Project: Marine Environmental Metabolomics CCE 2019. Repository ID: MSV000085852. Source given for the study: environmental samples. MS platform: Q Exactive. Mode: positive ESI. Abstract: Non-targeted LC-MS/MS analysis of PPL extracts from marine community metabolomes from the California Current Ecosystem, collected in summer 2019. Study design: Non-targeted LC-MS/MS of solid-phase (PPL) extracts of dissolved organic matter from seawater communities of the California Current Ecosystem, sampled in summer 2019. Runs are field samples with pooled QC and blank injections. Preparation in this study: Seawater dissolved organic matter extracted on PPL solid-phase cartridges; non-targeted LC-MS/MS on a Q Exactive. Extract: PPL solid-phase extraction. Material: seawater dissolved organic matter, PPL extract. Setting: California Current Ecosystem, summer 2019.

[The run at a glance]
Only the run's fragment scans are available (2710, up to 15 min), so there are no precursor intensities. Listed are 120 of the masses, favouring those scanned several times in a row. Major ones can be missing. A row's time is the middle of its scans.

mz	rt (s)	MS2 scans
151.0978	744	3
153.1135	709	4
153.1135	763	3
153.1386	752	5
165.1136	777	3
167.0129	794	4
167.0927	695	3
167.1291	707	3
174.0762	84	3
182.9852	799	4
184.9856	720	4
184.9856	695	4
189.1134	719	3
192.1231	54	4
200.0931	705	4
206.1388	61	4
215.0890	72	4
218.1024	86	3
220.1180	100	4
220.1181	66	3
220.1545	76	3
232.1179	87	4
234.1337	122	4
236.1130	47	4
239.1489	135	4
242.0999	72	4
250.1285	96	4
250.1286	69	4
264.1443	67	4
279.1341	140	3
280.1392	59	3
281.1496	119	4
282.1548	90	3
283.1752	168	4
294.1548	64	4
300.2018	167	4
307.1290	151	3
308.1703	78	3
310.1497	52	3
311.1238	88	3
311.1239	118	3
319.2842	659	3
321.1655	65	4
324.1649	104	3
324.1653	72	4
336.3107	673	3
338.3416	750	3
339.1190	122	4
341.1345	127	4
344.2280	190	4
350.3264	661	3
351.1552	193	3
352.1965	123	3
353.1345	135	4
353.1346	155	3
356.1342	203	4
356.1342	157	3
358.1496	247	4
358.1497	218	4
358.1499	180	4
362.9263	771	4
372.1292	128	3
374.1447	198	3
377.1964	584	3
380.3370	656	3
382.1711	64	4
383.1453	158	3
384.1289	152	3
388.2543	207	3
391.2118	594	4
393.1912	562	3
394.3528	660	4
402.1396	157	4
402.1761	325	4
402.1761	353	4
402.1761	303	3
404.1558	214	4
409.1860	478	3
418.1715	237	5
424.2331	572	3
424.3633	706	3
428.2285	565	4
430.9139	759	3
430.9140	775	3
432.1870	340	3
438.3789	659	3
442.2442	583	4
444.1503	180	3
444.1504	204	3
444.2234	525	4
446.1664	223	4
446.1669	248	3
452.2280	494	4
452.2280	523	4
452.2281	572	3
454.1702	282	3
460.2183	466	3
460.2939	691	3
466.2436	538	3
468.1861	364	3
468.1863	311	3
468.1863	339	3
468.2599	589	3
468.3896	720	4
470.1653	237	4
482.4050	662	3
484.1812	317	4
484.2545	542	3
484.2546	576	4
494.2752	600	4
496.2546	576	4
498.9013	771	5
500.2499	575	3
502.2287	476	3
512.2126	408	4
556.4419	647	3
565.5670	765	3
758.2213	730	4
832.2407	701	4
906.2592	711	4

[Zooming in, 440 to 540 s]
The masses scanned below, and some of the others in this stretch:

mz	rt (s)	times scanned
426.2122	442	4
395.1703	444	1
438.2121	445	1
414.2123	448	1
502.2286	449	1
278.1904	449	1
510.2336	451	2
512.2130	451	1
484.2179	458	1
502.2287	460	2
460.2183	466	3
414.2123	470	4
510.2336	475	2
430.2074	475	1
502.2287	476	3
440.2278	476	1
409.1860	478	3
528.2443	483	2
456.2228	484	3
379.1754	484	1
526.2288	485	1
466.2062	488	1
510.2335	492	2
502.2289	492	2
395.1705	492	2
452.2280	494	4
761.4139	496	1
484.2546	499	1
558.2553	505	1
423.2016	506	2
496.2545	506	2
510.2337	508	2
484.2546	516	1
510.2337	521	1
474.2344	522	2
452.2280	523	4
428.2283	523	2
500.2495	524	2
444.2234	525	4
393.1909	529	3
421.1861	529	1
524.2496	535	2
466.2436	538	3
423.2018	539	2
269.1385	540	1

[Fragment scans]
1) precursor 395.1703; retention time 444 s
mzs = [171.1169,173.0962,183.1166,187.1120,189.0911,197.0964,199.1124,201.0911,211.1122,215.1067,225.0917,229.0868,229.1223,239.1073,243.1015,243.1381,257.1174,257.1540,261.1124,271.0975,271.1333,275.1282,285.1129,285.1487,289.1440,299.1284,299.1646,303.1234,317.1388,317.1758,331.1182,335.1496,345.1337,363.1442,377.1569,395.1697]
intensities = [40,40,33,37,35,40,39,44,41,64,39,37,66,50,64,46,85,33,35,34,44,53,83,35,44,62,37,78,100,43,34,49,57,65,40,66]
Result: Ion C20H27O8+, likely [M+H]+ of C20H26O8; structure open. Confidence 0.97.
Fragment ions:
  395.1697: C20H27O8+ precursor
  363.1442: C19H23O7+ (loss of CH4O)
  345.1337: C19H21O6+
  335.1496: C18H23O6+ (loss of C2H4O2)
  331.1182: C18H19O6+
  317.1758: C19H25O4+ (loss of CH2O4)
  317.1388: C18H21O5+ (loss of C2H6O3)
  303.1234: C17H19O5+ (loss of C3H8O3)
  299.1646: C19H23O3+ (loss of CH4O5)
  299.1284: C18H19O4+
  289.1440: C17H21O4+
  285.1487: C18H21O3+
  285.1129: C17H17O4+
  275.1282: C16H19O4+
  271.1333: C17H19O3+
  261.1124: C15H17O4+
  257.1540: C17H21O2+
  257.1174: C16H17O3+
  243.1381: C16H19O2+
  229.1223: C15H17O2+
  229.0868: C14H13O3+
  215.1067: C14H15O2+
  211.1122: C15H15O+
  201.0911: C13H13O2+
  199.1124: C14H15O+
  197.0964: C14H13O+
  189.0911: C12H13O2+
  187.1120: C13H15O+
  173.0962: C12H13O+
  171.1169: C13H15+

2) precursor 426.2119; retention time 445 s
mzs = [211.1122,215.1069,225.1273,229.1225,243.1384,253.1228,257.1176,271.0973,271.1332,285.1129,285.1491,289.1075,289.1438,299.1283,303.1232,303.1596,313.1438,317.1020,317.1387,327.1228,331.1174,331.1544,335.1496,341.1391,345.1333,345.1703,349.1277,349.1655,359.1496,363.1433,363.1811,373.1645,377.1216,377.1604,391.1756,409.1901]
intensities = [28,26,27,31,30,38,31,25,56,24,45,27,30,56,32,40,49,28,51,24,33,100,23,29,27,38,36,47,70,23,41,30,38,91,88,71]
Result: Ion C21H32NO8+, likely [M+NH4]+ of C21H28O8; structure open. Confidence 0.97.
Fragment ions:
  391.1756: C21H27O7+ (loss of H2O + NH3)
  377.1604: C20H25O7+
  363.1811: C20H27O6+ (loss of CH5NO2)
  359.1496: C20H23O6+
  349.1655: C19H25O6+ (loss of C2H7NO2)
  345.1703: C20H25O5+
  341.1391: C20H21O5+
  335.1496: C18H23O6+ (loss of C3H9NO2)
  331.1544: C19H23O5+
  327.1228: C19H19O5+
  317.1387: C18H21O5+
  313.1438: C19H21O4+
  303.1596: C18H23O4+
  299.1283: C18H19O4+
  289.1438: C17H21O4+
  285.1491: C18H21O3+
  243.1384: C16H19O2+
  229.1225: C15H17O2+
  215.1069: C14H15O2+
  211.1122: C15H15O+

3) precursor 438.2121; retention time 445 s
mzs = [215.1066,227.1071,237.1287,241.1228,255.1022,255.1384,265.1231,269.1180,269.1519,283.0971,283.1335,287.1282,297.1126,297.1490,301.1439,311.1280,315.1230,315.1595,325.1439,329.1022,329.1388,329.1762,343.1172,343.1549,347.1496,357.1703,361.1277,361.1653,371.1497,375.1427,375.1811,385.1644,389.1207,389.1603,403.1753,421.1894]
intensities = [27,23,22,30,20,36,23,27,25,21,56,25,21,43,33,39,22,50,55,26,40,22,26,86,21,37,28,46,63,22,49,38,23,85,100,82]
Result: Ion C22H32NO8+, likely [M+NH4]+ of C22H28O8; structure open. Confidence 0.97. Likely class: Prenol lipids.
Fragment ions:
  403.1753: C22H27O7+ (loss of H2O + NH3)
  389.1603: C21H25O7+
  375.1811: C21H27O6+ (loss of CH5NO2)
  371.1497: C21H23O6+
  361.1653: C20H25O6+ (loss of C2H7NO2)
  357.1703: C21H25O5+
  347.1496: C19H23O6+ (loss of C3H9NO2)
  343.1549: C20H23O5+
  329.1762: C20H25O4+
  329.1388: C19H21O5+
  325.1439: C20H21O4+
  315.1595: C19H23O4+
  311.1280: C19H19O4+
  301.1439: C18H21O4+
  297.1490: C19H21O3+
  287.1282: C17H19O4+
  255.1384: C17H19O2+
  241.1228: C16H17O2+
  237.1287: C17H17O+
  227.1071: C15H15O2+
  215.1066: C14H15O2+

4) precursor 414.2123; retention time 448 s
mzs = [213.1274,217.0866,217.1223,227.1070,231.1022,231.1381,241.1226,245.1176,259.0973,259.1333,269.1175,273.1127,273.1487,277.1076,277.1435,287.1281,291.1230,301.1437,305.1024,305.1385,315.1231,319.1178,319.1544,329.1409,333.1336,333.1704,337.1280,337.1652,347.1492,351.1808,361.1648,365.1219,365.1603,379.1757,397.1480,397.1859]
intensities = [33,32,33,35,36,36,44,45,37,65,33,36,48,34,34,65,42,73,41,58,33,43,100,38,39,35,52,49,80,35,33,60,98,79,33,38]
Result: Ion C20H32NO8+, likely [M+NH4]+ of C20H28O8; structure open. Confidence 0.99.
Fragment ions:
  397.1859: C20H29O8+ (loss of NH3)
  379.1757: C20H27O7+ (loss of H2O + NH3)
  365.1603: C19H25O7+
  361.1648: C20H25O6+ (loss of 2 H2O + NH3)
  351.1808: C19H27O6+ (loss of CH5NO2)
  347.1492: C19H23O6+
  337.1652: C18H25O6+ (loss of C2H7NO2)
  333.1704: C19H25O5+
  333.1336: C18H21O6+
  329.1409: C19H21O5+
  319.1544: C18H23O5+
  319.1178: C17H19O6+
  315.1231: C18H19O5+
  305.1385: C17H21O5+
  301.1437: C18H21O4+
  287.1281: C17H19O4+
  273.1487: C17H21O3+
  269.1175: C17H17O3+
  231.1381: C15H19O2+
  227.1070: C15H15O2+
  217.1223: C14H17O2+
  217.0866: C13H13O3+
  213.1274: C15H17O+

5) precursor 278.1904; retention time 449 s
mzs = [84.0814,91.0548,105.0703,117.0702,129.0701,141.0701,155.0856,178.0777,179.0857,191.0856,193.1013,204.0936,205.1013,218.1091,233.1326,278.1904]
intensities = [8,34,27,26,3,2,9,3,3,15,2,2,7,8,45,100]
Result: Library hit: Amitriptyline; C20H23N; [M+H]+; CN(C)CCC=C1c2ccccc2CCc2ccccc21. Belongs to Benzenoids > Dibenzocycloheptenes.
Fragment ions:
  278.1904: C20H24N+ precursor
  233.1326: C18H17+ (loss of C2H7N)
  218.1091: C17H14+•
  205.1013: C16H13+ from *C=C1c2ccccc2CCc2ccccc21
  193.1013: C15H13+ (loss of C5H11N)
  191.0856: C15H11+ (loss of C5H13N)
  179.0857: C14H11+ (loss of C6H13N)
  155.0856: C12H11+
  141.0701: C11H9+
  129.0701: C10H9+
  117.0702: C9H9+
  105.0703: C8H9+
  91.0548: C7H7+ benzyl/tropylium
  84.0814: C5H10N+

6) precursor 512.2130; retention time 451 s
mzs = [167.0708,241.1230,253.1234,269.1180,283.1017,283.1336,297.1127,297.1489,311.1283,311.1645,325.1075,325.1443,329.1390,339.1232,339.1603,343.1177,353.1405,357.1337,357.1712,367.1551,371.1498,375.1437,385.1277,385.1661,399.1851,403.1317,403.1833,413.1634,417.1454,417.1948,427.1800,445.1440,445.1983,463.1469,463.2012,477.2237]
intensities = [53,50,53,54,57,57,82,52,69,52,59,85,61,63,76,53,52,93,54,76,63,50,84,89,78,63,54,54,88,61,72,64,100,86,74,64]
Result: Best ion formula, uncertain: C24H34NO11+.

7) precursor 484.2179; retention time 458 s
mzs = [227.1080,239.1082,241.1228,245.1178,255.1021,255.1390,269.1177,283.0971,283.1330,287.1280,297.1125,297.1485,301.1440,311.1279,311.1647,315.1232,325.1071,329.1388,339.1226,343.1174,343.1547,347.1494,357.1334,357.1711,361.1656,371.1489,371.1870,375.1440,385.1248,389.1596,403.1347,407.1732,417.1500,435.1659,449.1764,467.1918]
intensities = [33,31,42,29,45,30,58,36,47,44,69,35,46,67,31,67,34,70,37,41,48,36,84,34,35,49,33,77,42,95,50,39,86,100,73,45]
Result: Ion C23H34NO10+, likely [M+NH4]+ of C23H30O10; structure open. Confidence 0.95.
Fragment ions:
  467.1918: C23H31O10+ (loss of NH3)
  435.1659: C22H27O9+
  407.1732: C21H27O8+ (loss of C2H7NO2)
  389.1596: C21H25O7+
  375.1440: C20H23O7+
  371.1870: C22H27O5+
  361.1656: C20H25O6+
  357.1711: C21H25O5+
  357.1334: C20H21O6+
  347.1494: C19H23O6+
  343.1547: C20H23O5+
  311.1647: C20H23O3+
  301.1440: C18H21O4+
  287.1280: C17H19O4+
  255.1390: C17H19O2+
  255.1021: C16H15O3+
  245.1178: C15H17O3+
  241.1228: C16H17O2+
  239.1082: C16H15O2+
  227.1080: C15H15O2+

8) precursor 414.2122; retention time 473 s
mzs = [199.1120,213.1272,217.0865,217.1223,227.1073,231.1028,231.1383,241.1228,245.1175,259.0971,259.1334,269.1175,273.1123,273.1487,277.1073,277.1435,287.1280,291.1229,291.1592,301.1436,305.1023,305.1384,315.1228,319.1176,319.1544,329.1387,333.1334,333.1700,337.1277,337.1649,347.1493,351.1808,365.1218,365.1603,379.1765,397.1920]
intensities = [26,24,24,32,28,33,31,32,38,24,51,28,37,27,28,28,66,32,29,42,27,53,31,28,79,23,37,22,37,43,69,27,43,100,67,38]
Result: Ion C20H32NO8+, likely [M+NH4]+ of C20H28O8; structure open. Confidence 0.98.
Fragment ions:
  379.1765: C20H27O7+ (loss of H2O + NH3)
  365.1603: C19H25O7+
  351.1808: C19H27O6+ (loss of CH5NO2)
  347.1493: C19H23O6+
  337.1649: C18H25O6+ (loss of C2H7NO2)
  333.1700: C19H25O5+
  333.1334: C18H21O6+
  329.1387: C19H21O5+
  319.1544: C18H23O5+
  315.1228: C18H19O5+
  301.1436: C18H21O4+
  291.1592: C17H23O4+
  287.1280: C17H19O4+
  277.1435: C16H21O4+
  273.1487: C17H21O3+
  269.1175: C17H17O3+
  231.1383: C15H19O2+
  227.1073: C15H15O2+
  217.1223: C14H17O2+
  217.0865: C13H13O3+
  199.1120: C14H15O+

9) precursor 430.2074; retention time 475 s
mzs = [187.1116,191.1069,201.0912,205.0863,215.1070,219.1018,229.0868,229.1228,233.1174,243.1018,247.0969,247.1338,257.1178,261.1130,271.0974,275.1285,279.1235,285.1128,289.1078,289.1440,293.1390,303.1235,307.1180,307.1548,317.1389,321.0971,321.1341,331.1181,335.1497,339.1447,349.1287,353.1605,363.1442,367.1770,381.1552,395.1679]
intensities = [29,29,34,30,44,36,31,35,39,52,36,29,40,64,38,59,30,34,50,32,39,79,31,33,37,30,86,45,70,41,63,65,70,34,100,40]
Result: Ion C20H32NO9+, likely [M+NH4]+ of C20H28O9; structure open. Confidence 0.99.
Fragment ions:
  381.1552: C19H25O8+
  367.1770: C19H27O7+ (loss of CH5NO2)
  363.1442: C19H23O7+
  353.1605: C18H25O7+ (loss of C2H7NO2)
  349.1287: C18H21O7+
  339.1447: C17H23O7+ (loss of C3H9NO2)
  335.1497: C18H23O6+
  331.1181: C18H19O6+
  321.1341: C17H21O6+
  317.1389: C18H21O5+
  307.1548: C17H23O5+
  303.1235: C17H19O5+
  293.1390: C16H21O5+
  289.1440: C17H21O4+
  285.1128: C17H17O4+
  279.1235: C15H19O5+
  247.1338: C15H19O3+
  233.1174: C14H17O3+
  229.1228: C15H17O2+
  229.0868: C14H13O3+
  219.1018: C13H15O3+
  215.1070: C14H15O2+
  205.0863: C12H13O3+
  201.0912: C13H13O2+
  191.1069: C12H15O2+
  187.1116: C13H15O+

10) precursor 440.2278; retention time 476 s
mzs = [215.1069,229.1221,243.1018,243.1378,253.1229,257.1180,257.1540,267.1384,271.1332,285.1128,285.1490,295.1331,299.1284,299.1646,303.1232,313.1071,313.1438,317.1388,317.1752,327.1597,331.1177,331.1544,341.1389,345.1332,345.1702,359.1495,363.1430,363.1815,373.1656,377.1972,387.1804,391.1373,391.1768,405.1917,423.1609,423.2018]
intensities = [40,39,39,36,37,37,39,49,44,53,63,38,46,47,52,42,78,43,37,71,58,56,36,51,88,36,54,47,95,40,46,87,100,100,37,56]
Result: Ion C22H34NO8+, likely [M+NH4]+ of C22H30O8; structure open. Confidence 0.99.
Fragment ions:
  423.2018: C22H31O8+ (loss of NH3)
  405.1917: C22H29O7+ (loss of H2O + NH3)
  391.1768: C21H27O7+
  387.1804: C22H27O6+ (loss of 2 H2O + NH3)
  377.1972: C21H29O6+ (loss of CH5NO2)
  373.1656: C21H25O6+
  363.1815: C20H27O6+ (loss of C2H7NO2)
  359.1495: C20H23O6+
  345.1702: C20H25O5+
  341.1389: C20H21O5+
  331.1544: C19H23O5+
  327.1597: C20H23O4+
  317.1752: C19H25O4+
  313.1438: C19H21O4+
  299.1646: C19H23O3+
  295.1331: C19H19O3+
  257.1540: C17H21O2+
  215.1069: C14H15O2+

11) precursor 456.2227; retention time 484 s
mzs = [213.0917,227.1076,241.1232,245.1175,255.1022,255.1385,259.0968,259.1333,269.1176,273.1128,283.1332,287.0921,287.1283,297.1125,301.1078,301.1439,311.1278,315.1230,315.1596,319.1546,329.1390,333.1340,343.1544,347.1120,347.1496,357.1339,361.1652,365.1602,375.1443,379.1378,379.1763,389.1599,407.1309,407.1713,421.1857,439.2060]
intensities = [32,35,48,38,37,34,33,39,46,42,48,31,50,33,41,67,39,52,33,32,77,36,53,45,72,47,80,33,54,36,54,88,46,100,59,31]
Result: Ion C22H34NO9+, likely [M+NH4]+ of C22H30O9; structure open. Confidence 1.00.
Fragment ions:
  407.1713: C21H27O8+
  389.1599: C21H25O7+
  379.1763: C20H27O7+ (loss of C2H7NO2)
  375.1443: C20H23O7+
  365.1602: C19H25O7+ (loss of C3H9NO2)
  361.1652: C20H25O6+
  357.1339: C20H21O6+
  347.1496: C19H23O6+
  343.1544: C20H23O5+
  329.1390: C19H21O5+
  319.1546: C18H23O5+
  315.1596: C19H23O4+
  259.1333: C16H19O3+
  245.1175: C15H17O3+
  241.1232: C16H17O2+
  227.1076: C15H15O2+
  213.0917: C14H13O2+

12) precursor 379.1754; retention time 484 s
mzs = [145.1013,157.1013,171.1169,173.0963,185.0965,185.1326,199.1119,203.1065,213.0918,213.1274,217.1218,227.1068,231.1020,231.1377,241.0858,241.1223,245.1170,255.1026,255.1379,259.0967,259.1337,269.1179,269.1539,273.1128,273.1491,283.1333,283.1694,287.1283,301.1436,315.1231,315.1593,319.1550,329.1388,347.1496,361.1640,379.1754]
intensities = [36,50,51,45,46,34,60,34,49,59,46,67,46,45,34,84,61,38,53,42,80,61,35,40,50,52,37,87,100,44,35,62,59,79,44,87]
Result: Ion C20H27O7+, likely [M+H]+ of C20H26O7; structure open. Confidence 0.97.
Fragment ions:
  379.1754: C20H27O7+ precursor
  347.1496: C19H23O6+ (loss of CH4O)
  329.1388: C19H21O5+
  319.1550: C18H23O5+ (loss of C2H4O2)
  315.1593: C19H23O4+ (loss of CH2O2 + H2O)
  315.1231: C18H19O5+
  301.1436: C18H21O4+ (loss of C2H6O3)
  287.1283: C17H19O4+ (loss of C3H8O3)
  283.1694: C19H23O2+ (loss of CH4O5)
  283.1333: C18H19O3+
  273.1491: C17H21O3+
  273.1128: C16H17O4+
  269.1539: C18H21O2+
  269.1179: C17H17O3+
  259.1337: C16H19O3+
  259.0967: C15H15O4+
  231.1020: C14H15O3+
  227.1068: C15H15O2+
  213.1274: C15H17O+
  213.0918: C14H13O2+
  199.1119: C14H15O+
  185.1326: C14H17+
  185.0965: C13H13O+
  173.0963: C12H13O+
  171.1169: C13H15+
  157.1013: C12H13+
  145.1013: C11H13+

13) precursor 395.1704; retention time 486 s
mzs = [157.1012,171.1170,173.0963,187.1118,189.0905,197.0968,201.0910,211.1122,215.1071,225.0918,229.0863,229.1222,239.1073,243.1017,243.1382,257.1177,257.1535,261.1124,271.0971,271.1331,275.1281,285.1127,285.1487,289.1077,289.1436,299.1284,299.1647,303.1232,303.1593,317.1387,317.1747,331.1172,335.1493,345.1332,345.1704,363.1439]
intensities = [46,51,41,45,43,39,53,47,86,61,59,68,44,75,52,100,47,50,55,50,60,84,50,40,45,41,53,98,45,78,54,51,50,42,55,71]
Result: Ion C20H27O8+, likely [M+H]+ of C20H26O8; structure open. Confidence 0.98.
Fragment ions:
  335.1493: C18H23O6+ (loss of C2H4O2)
  317.1387: C18H21O5+ (loss of C2H6O3)
  303.1593: C18H23O4+ (loss of C2H4O4)
  303.1232: C17H19O5+ (loss of C3H8O3)
  299.1647: C19H23O3+ (loss of CH4O5)
  299.1284: C18H19O4+
  289.1436: C17H21O4+
  289.1077: C16H17O5+
  285.1487: C18H21O3+
  285.1127: C17H17O4+
  275.1281: C16H19O4+
  271.1331: C17H19O3+
  261.1124: C15H17O4+
  257.1177: C16H17O3+
  243.1382: C16H19O2+
  243.1017: C15H15O3+
  229.0863: C14H13O3+
  215.1071: C14H15O2+
  211.1122: C15H15O+
  201.0910: C13H13O2+
  197.0968: C14H13O+
  187.1118: C13H15O+
  173.0963: C12H13O+
  171.1170: C13H15+
  157.1012: C12H13+

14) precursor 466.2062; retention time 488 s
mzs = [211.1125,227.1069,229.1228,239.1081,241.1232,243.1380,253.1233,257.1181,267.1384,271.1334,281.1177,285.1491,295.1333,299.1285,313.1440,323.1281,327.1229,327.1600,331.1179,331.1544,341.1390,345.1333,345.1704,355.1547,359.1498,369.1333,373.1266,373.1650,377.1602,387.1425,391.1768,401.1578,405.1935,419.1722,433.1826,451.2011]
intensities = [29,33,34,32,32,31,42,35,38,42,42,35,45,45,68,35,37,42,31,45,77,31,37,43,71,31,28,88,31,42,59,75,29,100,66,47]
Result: Likely calcium adduct ion: CaC17H36N3O9+. Confidence 0.64.

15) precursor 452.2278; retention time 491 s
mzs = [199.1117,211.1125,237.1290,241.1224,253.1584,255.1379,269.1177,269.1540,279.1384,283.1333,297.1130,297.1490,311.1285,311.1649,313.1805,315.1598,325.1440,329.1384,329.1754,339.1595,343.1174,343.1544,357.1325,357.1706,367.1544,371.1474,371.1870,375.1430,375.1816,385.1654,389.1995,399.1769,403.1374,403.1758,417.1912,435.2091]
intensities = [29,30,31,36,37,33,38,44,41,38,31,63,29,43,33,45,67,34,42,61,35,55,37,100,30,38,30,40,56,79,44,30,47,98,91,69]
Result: Ion C23H34NO8+, likely [M+NH4]+ of C23H30O8; structure open. Confidence 0.98. Likely class: Prenol lipids.
Fragment ions:
  417.1912: C23H29O7+ (loss of H2O + NH3)
  403.1758: C22H27O7+
  385.1654: C22H25O6+
  375.1816: C21H27O6+ (loss of C2H7NO2)
  371.1870: C22H27O5+
  367.1544: C22H23O5+
  357.1706: C21H25O5+
  343.1544: C20H23O5+
  339.1595: C21H23O4+
  329.1754: C20H25O4+
  325.1440: C20H21O4+
  315.1598: C19H23O4+
  313.1805: C20H25O3+
  311.1649: C20H23O3+
  269.1540: C18H21O2+
  241.1224: C16H17O2+
  237.1290: C17H17O+
  211.1125: C15H15O+
  199.1117: C14H15O+

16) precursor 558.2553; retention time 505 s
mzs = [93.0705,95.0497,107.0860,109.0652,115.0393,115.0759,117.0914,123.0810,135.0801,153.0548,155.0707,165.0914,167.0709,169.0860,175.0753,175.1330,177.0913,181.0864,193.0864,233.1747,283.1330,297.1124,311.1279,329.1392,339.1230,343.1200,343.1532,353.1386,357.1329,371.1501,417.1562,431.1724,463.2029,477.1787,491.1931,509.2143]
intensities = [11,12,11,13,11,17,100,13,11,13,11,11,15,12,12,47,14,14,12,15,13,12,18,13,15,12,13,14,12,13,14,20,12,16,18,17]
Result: Fragments with one fitting formula: 155.0707 C8H11O3+, 123.0810 C8H11O+, 117.0914 C6H13O2+, 115.0759 C6H11O2+, 115.0393 C5H7O3+, 109.0652 C7H9O+, 107.0860 C8H11+, 95.0497 C6H7O+, 93.0705 C7H9+.

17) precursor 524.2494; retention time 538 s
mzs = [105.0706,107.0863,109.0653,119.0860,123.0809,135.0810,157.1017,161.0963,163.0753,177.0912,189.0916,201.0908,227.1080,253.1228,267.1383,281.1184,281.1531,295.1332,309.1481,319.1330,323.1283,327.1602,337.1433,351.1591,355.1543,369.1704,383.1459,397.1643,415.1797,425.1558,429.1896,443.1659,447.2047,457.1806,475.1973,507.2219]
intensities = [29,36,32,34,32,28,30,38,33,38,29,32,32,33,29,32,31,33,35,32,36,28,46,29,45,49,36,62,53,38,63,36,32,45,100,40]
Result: Fragments with one fitting formula: 157.1017 C12H13+, 135.0810 C9H11O+, 123.0809 C8H11O+, 119.0860 C9H11+, 109.0653 C7H9O+, 107.0863 C8H11+, 105.0706 C8H9+.

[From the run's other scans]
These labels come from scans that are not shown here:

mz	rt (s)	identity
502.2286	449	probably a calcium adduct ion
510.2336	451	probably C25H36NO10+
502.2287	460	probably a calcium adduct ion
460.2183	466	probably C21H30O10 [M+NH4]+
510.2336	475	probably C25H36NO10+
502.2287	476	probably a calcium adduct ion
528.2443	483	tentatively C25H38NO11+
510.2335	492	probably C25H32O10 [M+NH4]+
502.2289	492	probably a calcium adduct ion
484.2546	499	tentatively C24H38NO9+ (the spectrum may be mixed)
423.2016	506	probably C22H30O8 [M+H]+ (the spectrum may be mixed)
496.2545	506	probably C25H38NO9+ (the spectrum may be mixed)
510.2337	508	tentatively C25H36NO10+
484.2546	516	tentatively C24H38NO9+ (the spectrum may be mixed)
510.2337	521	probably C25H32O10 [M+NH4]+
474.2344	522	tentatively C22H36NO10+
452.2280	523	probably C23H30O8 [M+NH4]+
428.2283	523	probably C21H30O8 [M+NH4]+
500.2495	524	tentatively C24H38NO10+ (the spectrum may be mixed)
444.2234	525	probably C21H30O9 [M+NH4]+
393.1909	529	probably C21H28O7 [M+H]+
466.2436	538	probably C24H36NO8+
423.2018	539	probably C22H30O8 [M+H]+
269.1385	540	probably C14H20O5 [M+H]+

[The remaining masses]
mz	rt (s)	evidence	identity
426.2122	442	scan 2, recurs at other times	probably C21H28O8 [M+NH4]+ (perhaps background, or a peak's tail)
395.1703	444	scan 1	probably C20H26O8 [M+H]+
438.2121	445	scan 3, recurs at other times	probably C22H28O8 [M+NH4]+ (perhaps background, or a peak's tail)
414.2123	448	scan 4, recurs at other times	probably C20H28O8 [M+NH4]+ (perhaps background, or a peak's tail)
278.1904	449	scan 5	putatively Amitriptyline, C20H23N [M+H]+
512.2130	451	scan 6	tentatively C24H34NO11+
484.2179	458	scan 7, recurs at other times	probably C23H30O10 [M+NH4]+ (perhaps background, or a peak's tail)
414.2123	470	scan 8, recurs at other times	probably C20H28O8 [M+NH4]+ (perhaps background, or a peak's tail)
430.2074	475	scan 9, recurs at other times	probably C20H28O9 [M+NH4]+ (perhaps background, or a peak's tail)
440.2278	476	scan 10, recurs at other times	probably C22H30O8 [M+NH4]+ (perhaps background, or a peak's tail)
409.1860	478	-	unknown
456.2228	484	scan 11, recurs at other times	probably C22H30O9 [M+NH4]+ (perhaps background, or a peak's tail)
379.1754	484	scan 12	probably C20H26O7 [M+H]+
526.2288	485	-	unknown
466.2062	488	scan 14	probably a calcium adduct ion
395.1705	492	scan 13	probably C20H26O8 [M+H]+
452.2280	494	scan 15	probably C23H30O8 [M+NH4]+
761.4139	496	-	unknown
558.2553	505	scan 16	unknown
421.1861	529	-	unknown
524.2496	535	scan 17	unknown